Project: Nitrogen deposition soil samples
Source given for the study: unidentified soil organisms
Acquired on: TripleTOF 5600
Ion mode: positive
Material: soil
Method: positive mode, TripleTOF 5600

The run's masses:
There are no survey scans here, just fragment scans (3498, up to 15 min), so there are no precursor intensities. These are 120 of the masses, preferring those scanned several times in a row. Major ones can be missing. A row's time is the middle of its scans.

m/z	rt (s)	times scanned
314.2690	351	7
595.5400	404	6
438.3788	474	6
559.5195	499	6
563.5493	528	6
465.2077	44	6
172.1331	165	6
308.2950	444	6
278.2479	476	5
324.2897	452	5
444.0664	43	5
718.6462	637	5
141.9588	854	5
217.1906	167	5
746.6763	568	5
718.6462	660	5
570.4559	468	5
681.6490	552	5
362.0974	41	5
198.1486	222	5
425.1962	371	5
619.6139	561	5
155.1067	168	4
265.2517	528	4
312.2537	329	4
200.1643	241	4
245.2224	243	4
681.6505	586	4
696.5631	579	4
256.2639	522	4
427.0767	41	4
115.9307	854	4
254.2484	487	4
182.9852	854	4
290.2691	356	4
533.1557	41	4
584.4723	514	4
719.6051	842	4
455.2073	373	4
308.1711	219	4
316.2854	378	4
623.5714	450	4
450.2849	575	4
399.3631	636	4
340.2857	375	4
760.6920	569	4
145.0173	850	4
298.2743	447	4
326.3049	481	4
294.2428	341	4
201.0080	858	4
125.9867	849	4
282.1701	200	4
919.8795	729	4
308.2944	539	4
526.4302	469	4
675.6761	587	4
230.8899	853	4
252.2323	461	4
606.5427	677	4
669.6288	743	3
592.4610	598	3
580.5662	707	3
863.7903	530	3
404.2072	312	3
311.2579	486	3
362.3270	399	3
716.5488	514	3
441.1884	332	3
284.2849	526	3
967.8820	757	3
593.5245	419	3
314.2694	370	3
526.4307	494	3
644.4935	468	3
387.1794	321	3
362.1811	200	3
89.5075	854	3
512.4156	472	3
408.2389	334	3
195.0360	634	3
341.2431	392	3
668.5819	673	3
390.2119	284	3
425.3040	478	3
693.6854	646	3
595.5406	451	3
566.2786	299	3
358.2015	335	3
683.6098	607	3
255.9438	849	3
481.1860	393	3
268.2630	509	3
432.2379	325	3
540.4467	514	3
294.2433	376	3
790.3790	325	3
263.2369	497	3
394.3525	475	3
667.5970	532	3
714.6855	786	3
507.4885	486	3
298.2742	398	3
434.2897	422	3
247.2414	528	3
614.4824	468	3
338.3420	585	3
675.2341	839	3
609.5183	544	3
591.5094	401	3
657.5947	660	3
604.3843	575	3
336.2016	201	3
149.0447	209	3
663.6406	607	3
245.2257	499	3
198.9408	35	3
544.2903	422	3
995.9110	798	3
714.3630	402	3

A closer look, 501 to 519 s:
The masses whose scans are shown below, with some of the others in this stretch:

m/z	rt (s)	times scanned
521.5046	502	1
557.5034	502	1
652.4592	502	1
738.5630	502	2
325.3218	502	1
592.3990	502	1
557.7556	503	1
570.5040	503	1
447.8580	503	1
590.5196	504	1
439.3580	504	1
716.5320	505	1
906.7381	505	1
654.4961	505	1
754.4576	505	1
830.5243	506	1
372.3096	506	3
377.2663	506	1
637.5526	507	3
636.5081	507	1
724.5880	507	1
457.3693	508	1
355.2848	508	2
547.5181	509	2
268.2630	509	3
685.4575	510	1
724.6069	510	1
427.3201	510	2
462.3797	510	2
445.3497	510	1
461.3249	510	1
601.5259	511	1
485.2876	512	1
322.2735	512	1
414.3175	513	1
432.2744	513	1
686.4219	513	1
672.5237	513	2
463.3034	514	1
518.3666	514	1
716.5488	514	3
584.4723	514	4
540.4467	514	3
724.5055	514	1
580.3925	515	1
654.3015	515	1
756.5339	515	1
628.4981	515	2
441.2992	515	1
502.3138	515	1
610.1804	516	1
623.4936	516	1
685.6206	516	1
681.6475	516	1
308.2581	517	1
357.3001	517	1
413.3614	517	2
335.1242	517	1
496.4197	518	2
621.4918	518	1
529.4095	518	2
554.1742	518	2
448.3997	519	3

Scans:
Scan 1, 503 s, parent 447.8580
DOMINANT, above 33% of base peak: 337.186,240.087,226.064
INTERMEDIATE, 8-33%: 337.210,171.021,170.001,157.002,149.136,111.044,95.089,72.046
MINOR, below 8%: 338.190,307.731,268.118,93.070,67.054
Fragments with one fitting formula: 93.070 C7H9+, 72.046 C3H6NO+. No formula scored well. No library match.

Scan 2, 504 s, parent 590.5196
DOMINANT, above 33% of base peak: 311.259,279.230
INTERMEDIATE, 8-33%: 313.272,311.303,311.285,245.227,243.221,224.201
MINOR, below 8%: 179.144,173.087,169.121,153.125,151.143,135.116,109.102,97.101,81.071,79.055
Fragments with one fitting formula: 81.071 C6H9+. Ranked ion formulas (unconfirmed): C37H68NO4+ 0.14. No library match.

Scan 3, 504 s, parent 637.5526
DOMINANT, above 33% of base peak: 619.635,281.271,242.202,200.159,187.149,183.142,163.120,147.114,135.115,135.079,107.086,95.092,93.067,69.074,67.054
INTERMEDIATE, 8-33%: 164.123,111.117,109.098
Fragments with one fitting formula: 111.117 C8H15+. No formula scored well. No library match.

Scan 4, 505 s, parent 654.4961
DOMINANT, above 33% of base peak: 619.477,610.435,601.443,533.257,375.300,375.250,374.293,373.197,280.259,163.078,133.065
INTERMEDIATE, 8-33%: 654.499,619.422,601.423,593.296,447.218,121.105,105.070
Fragments with one fitting formula: 105.070 C8H9+. No formula scored well. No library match.

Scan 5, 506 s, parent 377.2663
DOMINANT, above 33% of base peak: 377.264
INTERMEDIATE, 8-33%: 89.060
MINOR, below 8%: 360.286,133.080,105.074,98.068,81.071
Tentatively the lipid MG 18:2 (C21H38O4, [M+Na]+). Confidence 0.53.
Fragment ions:
377.264: C21H38NaO4+ precursor
81.071: C6H9+

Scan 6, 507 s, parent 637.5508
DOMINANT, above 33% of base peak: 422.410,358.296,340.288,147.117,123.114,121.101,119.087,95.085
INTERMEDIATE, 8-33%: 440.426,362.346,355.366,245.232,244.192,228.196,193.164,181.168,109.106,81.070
Tentative composition C38H73N2O5+. Confidence 0.59.
Fragment ions:
358.296: C20H40NO4+
355.366: C22H47N2O+
244.192: C13H26NO3+
228.196: C13H26NO2+
147.117: C11H15+
121.101: C9H13+
119.087: C9H11+
95.085: C7H11+
81.070: C6H9+

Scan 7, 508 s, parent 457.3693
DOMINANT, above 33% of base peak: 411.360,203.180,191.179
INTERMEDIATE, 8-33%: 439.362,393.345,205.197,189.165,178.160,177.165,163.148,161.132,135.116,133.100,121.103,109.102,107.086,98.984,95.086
Likely formula C30H48O3 ([M+H]+, ion C30H49O3+). Confidence 0.95. Likely class: Prenol lipids.
Fragment ions:
439.362: C30H47O2+ (loss of H2O)
411.360: C29H47O+ (loss of CH2O2)
205.197: C15H25+
203.180: C15H23+
191.179: C14H23+
189.165: C14H21+
177.165: C13H21+
163.148: C12H19+
161.132: C12H17+
135.116: C10H15+
133.100: C10H13+
121.103: C9H13+
109.102: C8H13+
107.086: C8H11+
95.086: C7H11+

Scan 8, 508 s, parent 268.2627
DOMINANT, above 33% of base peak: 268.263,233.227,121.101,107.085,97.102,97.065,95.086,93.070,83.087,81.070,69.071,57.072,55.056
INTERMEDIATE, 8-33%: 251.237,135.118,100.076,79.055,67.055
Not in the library, but it fragments like FA 18:1 amide offset by -14.0157 = -CH2. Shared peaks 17, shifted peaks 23. So [M+H]+ of C17H33NO. Reads as one CH2 fewer (demethylated form or lower homolog).
Fragment ions:
268.263: C17H34NO+ precursor
251.237: C17H31O+ (loss of NH3)
233.227: C17H29+ (loss of H2O + NH3)
135.118: C10H15+
121.101: C9H13+
107.085: C8H11+
100.076: C5H10NO+ (loss of C12H24)
97.102: C7H13+ (loss of C10H21NO)
97.065: C6H9O+ (loss of C11H25N)
95.086: C7H11+ (loss of C10H23NO)
93.070: C7H9+
83.087: C6H11+ (loss of C11H23NO)
81.070: C6H9+ (loss of C11H25NO)
79.055: C6H7+
69.071: C5H9+ (loss of C12H25NO)
67.055: C5H7+
55.056: C4H7+

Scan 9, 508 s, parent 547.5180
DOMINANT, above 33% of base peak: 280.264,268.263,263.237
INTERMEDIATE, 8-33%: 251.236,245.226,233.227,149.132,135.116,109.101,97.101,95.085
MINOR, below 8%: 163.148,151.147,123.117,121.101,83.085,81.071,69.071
Fragments with one fitting formula: 109.101 C8H13+, 97.101 C7H13+, 83.085 C6H11+, 81.071 C6H9+, 69.071 C5H9+. Ranked ion formulas (unconfirmed): C35H67N2O2+ 0.49. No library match.

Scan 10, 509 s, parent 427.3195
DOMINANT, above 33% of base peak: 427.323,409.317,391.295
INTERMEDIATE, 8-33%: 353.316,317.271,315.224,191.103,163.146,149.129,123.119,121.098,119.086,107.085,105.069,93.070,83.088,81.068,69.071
Tentative composition C28H43O3+.

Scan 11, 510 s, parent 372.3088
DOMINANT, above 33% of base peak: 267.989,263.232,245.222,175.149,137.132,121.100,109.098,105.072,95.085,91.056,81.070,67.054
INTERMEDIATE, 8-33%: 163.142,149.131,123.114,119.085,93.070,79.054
Comes out with scan 5, and together they fit one molecule, C21H38O4, as [M+Na]+ there and [M+NH4]+ here. [M+NH4]+ of MG 18:2, C21H38O4. Confidence 0.96.
Fragment ions:
175.149: C13H19+
137.132: C10H17+
121.100: C9H13+
119.085: C9H11+
95.085: C7H11+
93.070: C7H9+
81.070: C6H9+
79.054: C6H7+
67.054: C5H7+

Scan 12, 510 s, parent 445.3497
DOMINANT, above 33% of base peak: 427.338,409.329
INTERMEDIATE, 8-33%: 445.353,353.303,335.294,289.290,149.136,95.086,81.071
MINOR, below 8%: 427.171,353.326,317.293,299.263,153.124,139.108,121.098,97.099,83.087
Tentatively the lipid MG 22:1;O2 (C25H48O6, [M+H]+). A better scan would help confirm this. Confidence 0.55.
Fragment ions:
445.353: C25H49O6+ precursor
427.338: C25H47O5+ (loss of H2O)
409.329: C25H45O4+ (loss of 2 H2O)
353.303: C22H41O3+ (loss of C3H8O3)
335.294: C22H39O2+
95.086: C7H11+
83.087: C6H11+
81.071: C6H9+

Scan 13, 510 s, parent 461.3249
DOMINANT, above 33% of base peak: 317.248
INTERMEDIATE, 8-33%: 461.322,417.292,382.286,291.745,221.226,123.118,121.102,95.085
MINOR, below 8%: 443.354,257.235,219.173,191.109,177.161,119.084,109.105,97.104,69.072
Tentative composition C28H45O5+. Confidence 0.59.
Fragment ions:
461.322: C28H45O5+ precursor
317.248: C21H33O2+ (loss of C7H12O3)
221.226: C16H29+
219.173: C15H23O+
123.118: C9H15+
121.102: C9H13+
119.084: C9H11+
95.085: C7H11+
Ranked candidates for C28H44O5 [M+H]+:
Chaxine D, CC(C)C(C)CCC(C)C1CCC2C(=CC(=O)OC3(C)CCC(O)CC3=O)C(=O)CCC21C (0.10)
none of these (0.90)

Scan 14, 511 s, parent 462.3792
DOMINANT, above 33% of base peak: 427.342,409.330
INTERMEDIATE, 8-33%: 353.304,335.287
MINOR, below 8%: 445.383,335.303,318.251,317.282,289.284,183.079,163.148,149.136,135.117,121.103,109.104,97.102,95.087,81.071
Appears at about the same time as scan 12, and the two masses fit one molecule, C25H48O6, as [M+H]+ there and [M+NH4]+ here. Likely the lipid MG 22:1;O2 (C25H48O6, [M+NH4]+). Confidence 0.74.
Fragment ions:
427.342: C25H47O5+ (loss of H2O + NH3)
409.330: C25H45O4+ (loss of 2 H2O + NH3)
353.304: C22H41O3+
317.282: C22H37O+
135.117: C10H15+
97.102: C7H13+
95.087: C7H11+

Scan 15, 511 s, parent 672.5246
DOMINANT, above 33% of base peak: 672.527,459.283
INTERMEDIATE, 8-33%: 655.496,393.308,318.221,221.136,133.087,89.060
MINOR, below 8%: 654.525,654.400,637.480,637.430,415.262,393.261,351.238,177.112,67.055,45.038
Tentative composition C34H74NO11+. The call may need more than this one scan. Confidence 0.50.
Fragment ions:
672.527: C34H74NO11+ precursor
655.496: C34H71O11+ (loss of NH3)
459.283: C20H43O11+
351.238: C17H35O7+
318.221: C23H28N+
177.112: C8H17O4+
133.087: C6H13O3+
89.060: C4H9O2+
67.055: C5H7+

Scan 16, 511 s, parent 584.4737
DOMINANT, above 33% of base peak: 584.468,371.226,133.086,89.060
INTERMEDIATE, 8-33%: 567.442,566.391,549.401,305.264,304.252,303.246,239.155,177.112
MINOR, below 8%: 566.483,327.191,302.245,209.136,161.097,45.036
Likely formula C30H62O9 ([M+NH4]+, ion C30H66NO9+). A better scan would help confirm this. Confidence 0.76.
Fragment ions:
584.468: C30H66NO9+ precursor
371.226: C16H35O9+
177.112: C8H17O4+
161.097: C11H13O+
133.086: C6H13O3+
89.060: C4H9O2+
Ranked candidates for C30H62O9 [M+NH4]+:
CCCCCCCCCCCCCCOCCOCCOCCOCCOCCOCCOCCOCCO (0.31)
CCCCCCCCCCCCC(C)OCCOCCOCCOCCOCCOCCOCCOCCO (in silico) (0.03)
none of these (0.66)

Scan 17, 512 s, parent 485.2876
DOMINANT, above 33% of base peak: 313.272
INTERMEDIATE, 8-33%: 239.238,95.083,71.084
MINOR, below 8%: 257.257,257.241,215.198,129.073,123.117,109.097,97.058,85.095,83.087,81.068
Tentatively the lipid LPG 16:0 (C22H45O9P, [M+H]+). Confidence 0.67.
Fragment ions:
313.272: C19H37O3+ (loss of C3H9O6P)
239.238: C16H31O+
71.084: C5H11+

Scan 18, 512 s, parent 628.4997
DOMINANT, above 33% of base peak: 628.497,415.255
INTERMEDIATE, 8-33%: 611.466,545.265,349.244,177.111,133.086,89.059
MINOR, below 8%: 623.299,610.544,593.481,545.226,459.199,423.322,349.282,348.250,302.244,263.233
Likely formula C32H66O10 ([M+NH4]+, ion C32H70NO10+). A better scan would help confirm this. Confidence 0.70.
Fragment ions:
628.497: C32H70NO10+ precursor
415.255: C18H39O10+
177.111: C8H17O4+
133.086: C6H13O3+
89.059: C4H9O2+
Ranked candidates for C32H66O10 [M+NH4]+:
CCCCCCCCCCCCCCOCCOCCOCCOCCOCCOCCOCCOCCOCCO (0.32)
CCCCCCCOCCOCCOCCOCCOCCOCCOCCOCCOCCOCCCCCCC (0.03)
none of these (0.65)

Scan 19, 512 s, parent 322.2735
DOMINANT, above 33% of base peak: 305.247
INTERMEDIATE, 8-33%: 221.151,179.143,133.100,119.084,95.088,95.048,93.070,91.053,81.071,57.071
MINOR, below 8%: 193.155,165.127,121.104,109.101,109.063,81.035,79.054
Composition C20H36NO2+; not identified further. Confidence 1.00.
Fragment ions:
305.247: C20H33O2+ (loss of NH3)
179.143: C12H19O+ (loss of C8H17NO)
165.127: C11H17O+ (loss of C9H19NO)
133.100: C10H13+ (loss of C10H23NO2)
109.101: C8H13+
95.048: C6H7O+
93.070: C7H9+
91.053: C7H7+
81.071: C6H9+
79.054: C6H7+
57.071: C4H9+

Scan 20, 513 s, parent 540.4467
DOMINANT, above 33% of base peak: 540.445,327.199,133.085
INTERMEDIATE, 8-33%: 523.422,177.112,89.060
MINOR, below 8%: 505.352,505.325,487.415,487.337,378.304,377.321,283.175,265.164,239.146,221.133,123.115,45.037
Likely formula C28H58O8 ([M+NH4]+, ion C28H62NO8+). Confidence 0.86.
Fragment ions:
540.445: C28H62NO8+ precursor
523.422: C28H59O8+ (loss of NH3)
327.199: C14H31O8+
283.175: C12H27O7+
Ranked candidates for C28H58O8 [M+NH4]+:
CCCCCCCCCCCCCCOCCOCCOCCOCCOCCOCCOCCO (0.26)
CCCCCCCCCCCCC(C)OCCOCCOCCOCCOCCOCCOCCO (in silico) (0.06)
none of these (0.68)

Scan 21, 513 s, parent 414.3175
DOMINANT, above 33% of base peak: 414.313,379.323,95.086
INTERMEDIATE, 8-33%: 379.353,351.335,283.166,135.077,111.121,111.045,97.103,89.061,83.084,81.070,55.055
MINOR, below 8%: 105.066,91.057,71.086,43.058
Fragments with one fitting formula: 111.045 C6H7O2+, 97.103 C7H13+, 95.086 C7H11+, 89.061 C4H9O2+, 83.084 C6H11+, 71.086 C5H11+, 55.055 C4H7+. Possible markers: 89.061 (polyethylene glycol unit). No formula scored well. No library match.

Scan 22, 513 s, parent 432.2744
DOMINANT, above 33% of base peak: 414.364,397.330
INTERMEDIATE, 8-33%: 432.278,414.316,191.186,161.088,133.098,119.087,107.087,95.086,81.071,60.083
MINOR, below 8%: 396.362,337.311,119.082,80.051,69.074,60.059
Fragments with one fitting formula: 107.087 C8H11+, 95.086 C7H11+, 81.071 C6H9+, 80.051 C5H6N+. No formula scored well. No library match.

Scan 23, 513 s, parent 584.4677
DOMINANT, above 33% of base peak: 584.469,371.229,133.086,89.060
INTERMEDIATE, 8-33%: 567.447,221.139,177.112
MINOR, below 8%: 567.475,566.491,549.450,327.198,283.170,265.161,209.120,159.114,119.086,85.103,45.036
Likely formula C30H62O9 ([M+NH4]+, ion C30H66NO9+). Confidence 0.78.
Fragment ions:
584.469: C30H66NO9+ precursor
567.447: C30H63O9+ (loss of NH3)
371.229: C16H35O9+
221.139: C10H21O5+
177.112: C8H17O4+
133.086: C6H13O3+
119.086: C9H11+
89.060: C4H9O2+
Ranked candidates for C30H62O9 [M+NH4]+:
CCCCCCCCCCCCCCOCCOCCOCCOCCOCCOCCOCCOCCO (0.43)
CCCCCCCCCCCCC(C)OCCOCCOCCOCCOCCOCCOCCOCCO (in silico) (0.05)
none of these (0.52)

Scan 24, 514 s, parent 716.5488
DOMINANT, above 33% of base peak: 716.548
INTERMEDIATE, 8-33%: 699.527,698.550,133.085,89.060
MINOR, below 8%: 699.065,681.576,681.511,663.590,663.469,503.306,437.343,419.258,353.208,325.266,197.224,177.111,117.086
Tentative composition C36H78NO12+. Confidence 0.58.
Fragment ions:
716.548: C36H78NO12+ precursor
699.527: C36H75O12+ (loss of NH3)
681.511: C36H73O11+ (loss of H2O + NH3)
503.306: C22H47O12+
177.111: C8H17O4+
133.085: C6H13O3+
89.060: C4H9O2+
Ranked candidates for C36H74O12 [M+NH4]+:
CCCCCCCCCCCCCCOCCOCCOCCOCCOCCOCCOCCOCCOCCOCCOCCO (0.14)
none of these (0.86)

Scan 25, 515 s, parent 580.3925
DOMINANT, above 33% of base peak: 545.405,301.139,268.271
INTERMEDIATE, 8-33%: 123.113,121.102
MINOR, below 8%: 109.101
Tentative composition C33H55O8+. The selected precursor is its M+1 isotope peak.

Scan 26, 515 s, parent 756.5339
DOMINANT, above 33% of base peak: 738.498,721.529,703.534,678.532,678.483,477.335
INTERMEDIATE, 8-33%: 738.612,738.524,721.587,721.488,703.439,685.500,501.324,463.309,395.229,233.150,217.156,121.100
Mass differences fit H2O to 738.524, C6H6 to 678.483. No formula scored well. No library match.

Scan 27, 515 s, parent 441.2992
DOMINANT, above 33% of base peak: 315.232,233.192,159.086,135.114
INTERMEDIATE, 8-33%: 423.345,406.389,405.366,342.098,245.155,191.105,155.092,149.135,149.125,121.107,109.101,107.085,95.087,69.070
Tentative composition C28H41O4+.

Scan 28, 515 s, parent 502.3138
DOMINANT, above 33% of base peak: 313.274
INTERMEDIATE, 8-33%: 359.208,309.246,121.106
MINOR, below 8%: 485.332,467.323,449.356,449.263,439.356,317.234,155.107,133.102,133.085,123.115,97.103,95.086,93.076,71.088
Comes out with scan 17, and the two masses fit one molecule, C22H45O9P, as [M+H]+ there and [M+NH4]+ here. Tentatively the lipid LPG 16:0 (C22H45O9P, [M+NH4]+). Confidence 0.58.
Fragment ions:
449.263: C22H42O7P+ (loss of 2 H2O + NH3)
313.274: C19H37O3+

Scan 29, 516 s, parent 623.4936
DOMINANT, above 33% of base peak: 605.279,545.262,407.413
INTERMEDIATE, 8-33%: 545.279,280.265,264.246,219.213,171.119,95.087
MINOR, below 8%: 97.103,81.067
Tentative composition C34H69O9+. The selected precursor is its M+2 isotope peak.

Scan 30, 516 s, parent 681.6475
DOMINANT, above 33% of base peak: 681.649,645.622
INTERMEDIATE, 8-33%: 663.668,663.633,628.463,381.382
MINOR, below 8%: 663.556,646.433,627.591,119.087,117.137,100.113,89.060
Mass differences fit H2O to 663.633. Fragments with one fitting formula: 100.113 C6H14N+. No formula scored well. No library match.

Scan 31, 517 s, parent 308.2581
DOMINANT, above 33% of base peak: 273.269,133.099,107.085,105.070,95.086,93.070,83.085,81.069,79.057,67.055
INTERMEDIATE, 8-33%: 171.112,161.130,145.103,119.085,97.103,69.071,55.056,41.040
Composition C19H34NO2+; not identified further. Confidence 1.00.
Fragment ions:
119.085: C9H11+ (loss of C10H23NO2)
107.085: C8H11+
105.070: C8H9+
97.103: C7H13+
95.086: C7H11+
93.070: C7H9+
83.085: C6H11+
81.069: C6H9+
69.071: C5H9+
67.055: C5H7+
Ranked candidates for C19H30O2 [M+NH4]+:
Dihydrotestosterone, CC12CCC3C(CCC4CC(=O)CCC43C)C1CCC2O (0.07)
androst-5-en-3beta,17beta-diol, CC12CCC(O)CC1=CCC1C2CCC2(C)C(O)CCC12 (0.05)
Androsterone, CC12CCC3C(CCC4CC(O)CCC43C)C1CCC2=O (0.04)
CC12CCC3C(CCC4CC(O)CCC43C)C1=CCC2O (0.03)
none of these (0.81)

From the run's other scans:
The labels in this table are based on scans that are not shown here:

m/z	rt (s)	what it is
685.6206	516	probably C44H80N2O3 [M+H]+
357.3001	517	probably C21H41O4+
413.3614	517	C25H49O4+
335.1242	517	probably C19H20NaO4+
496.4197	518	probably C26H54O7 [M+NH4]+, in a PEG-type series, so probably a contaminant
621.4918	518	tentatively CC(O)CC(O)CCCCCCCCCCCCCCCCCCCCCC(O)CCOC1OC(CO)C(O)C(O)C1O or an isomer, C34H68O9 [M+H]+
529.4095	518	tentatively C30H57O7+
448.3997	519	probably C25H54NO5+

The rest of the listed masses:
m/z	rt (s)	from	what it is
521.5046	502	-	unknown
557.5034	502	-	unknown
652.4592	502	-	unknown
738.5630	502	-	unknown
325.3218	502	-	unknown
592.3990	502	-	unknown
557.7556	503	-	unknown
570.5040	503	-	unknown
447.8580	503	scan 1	unknown
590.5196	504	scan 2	unknown
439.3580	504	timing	probably [M+H-H2O]+ of the molecule that gives 457.3693 (C30H48O3)
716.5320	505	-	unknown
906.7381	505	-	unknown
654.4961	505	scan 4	unknown
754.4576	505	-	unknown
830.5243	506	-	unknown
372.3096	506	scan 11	MG 18:2, C21H38O4 [M+NH4]+
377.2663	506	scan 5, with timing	probably [M+Na]+ of the molecule that gives 372.3096 (MG 18:2)
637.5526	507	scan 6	tentatively C38H73N2O5+
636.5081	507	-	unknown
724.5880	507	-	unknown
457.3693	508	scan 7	probably C30H48O3 [M+H]+
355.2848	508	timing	probably [M+H]+ of the molecule that gives 372.3096 (MG 18:2)
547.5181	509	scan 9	unknown
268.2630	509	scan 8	probably C17H33NO [M+H]+
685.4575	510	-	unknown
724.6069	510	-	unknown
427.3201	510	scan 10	tentatively C28H43O3+
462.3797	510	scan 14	likely MG 22:1;O2, C25H48O6 [M+NH4]+
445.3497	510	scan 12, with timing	probably [M+H]+ of the molecule that gives 462.3797 (likely MG 22:1;O2)
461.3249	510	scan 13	tentatively C28H45O5+
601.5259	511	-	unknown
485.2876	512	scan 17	tentatively LPG 16:0, C22H45O9P [M+H]+
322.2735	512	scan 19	C20H36NO2+
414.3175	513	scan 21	unknown
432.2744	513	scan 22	unknown
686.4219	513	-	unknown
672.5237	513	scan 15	tentatively C34H74NO11+, in a PEG-type series, so probably a contaminant
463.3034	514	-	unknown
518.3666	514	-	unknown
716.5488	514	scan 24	tentatively C36H78NO12+, in a PEG-type series, so probably a contaminant
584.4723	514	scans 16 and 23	probably C30H62O9 [M+NH4]+, in a PEG-type series, so probably a contaminant
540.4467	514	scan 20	probably C28H58O8 [M+NH4]+, in a PEG-type series, so probably a contaminant
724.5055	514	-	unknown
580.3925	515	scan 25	perhaps an isotope peak of C33H55O8+
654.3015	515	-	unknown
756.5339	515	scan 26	unknown
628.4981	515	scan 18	probably C32H66O10 [M+NH4]+, in a PEG-type series, so probably a contaminant
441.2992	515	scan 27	tentatively C28H41O4+
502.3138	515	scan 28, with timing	probably [M+NH4]+ of the molecule that gives 485.2876 (tentatively LPG 16:0)
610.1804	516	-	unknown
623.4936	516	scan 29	perhaps an isotope peak of C34H69O9+
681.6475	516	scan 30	unknown
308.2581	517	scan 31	C19H34NO2+
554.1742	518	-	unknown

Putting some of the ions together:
- At 506 s, 3 masses probably come from one molecule, MG 18:2 (C21H38O4): 372.3096 [M+NH4]+, 355.2848 [M+H]+ and 377.2663 [M+Na]+.
- At 508 s, 2 masses probably come from one molecule, C30H48O3: 457.3693 [M+H]+ and 439.3580 [M+H-H2O]+.
- At 510 s, 2 masses probably come from one molecule, likely MG 22:1;O2 (C25H48O6): 462.3797 [M+NH4]+ and 445.3497 [M+H]+.
- At 512 s, 2 masses probably come from one molecule, tentatively LPG 16:0 (C22H45O9P): 485.2876 [M+H]+ and 502.3138 [M+NH4]+.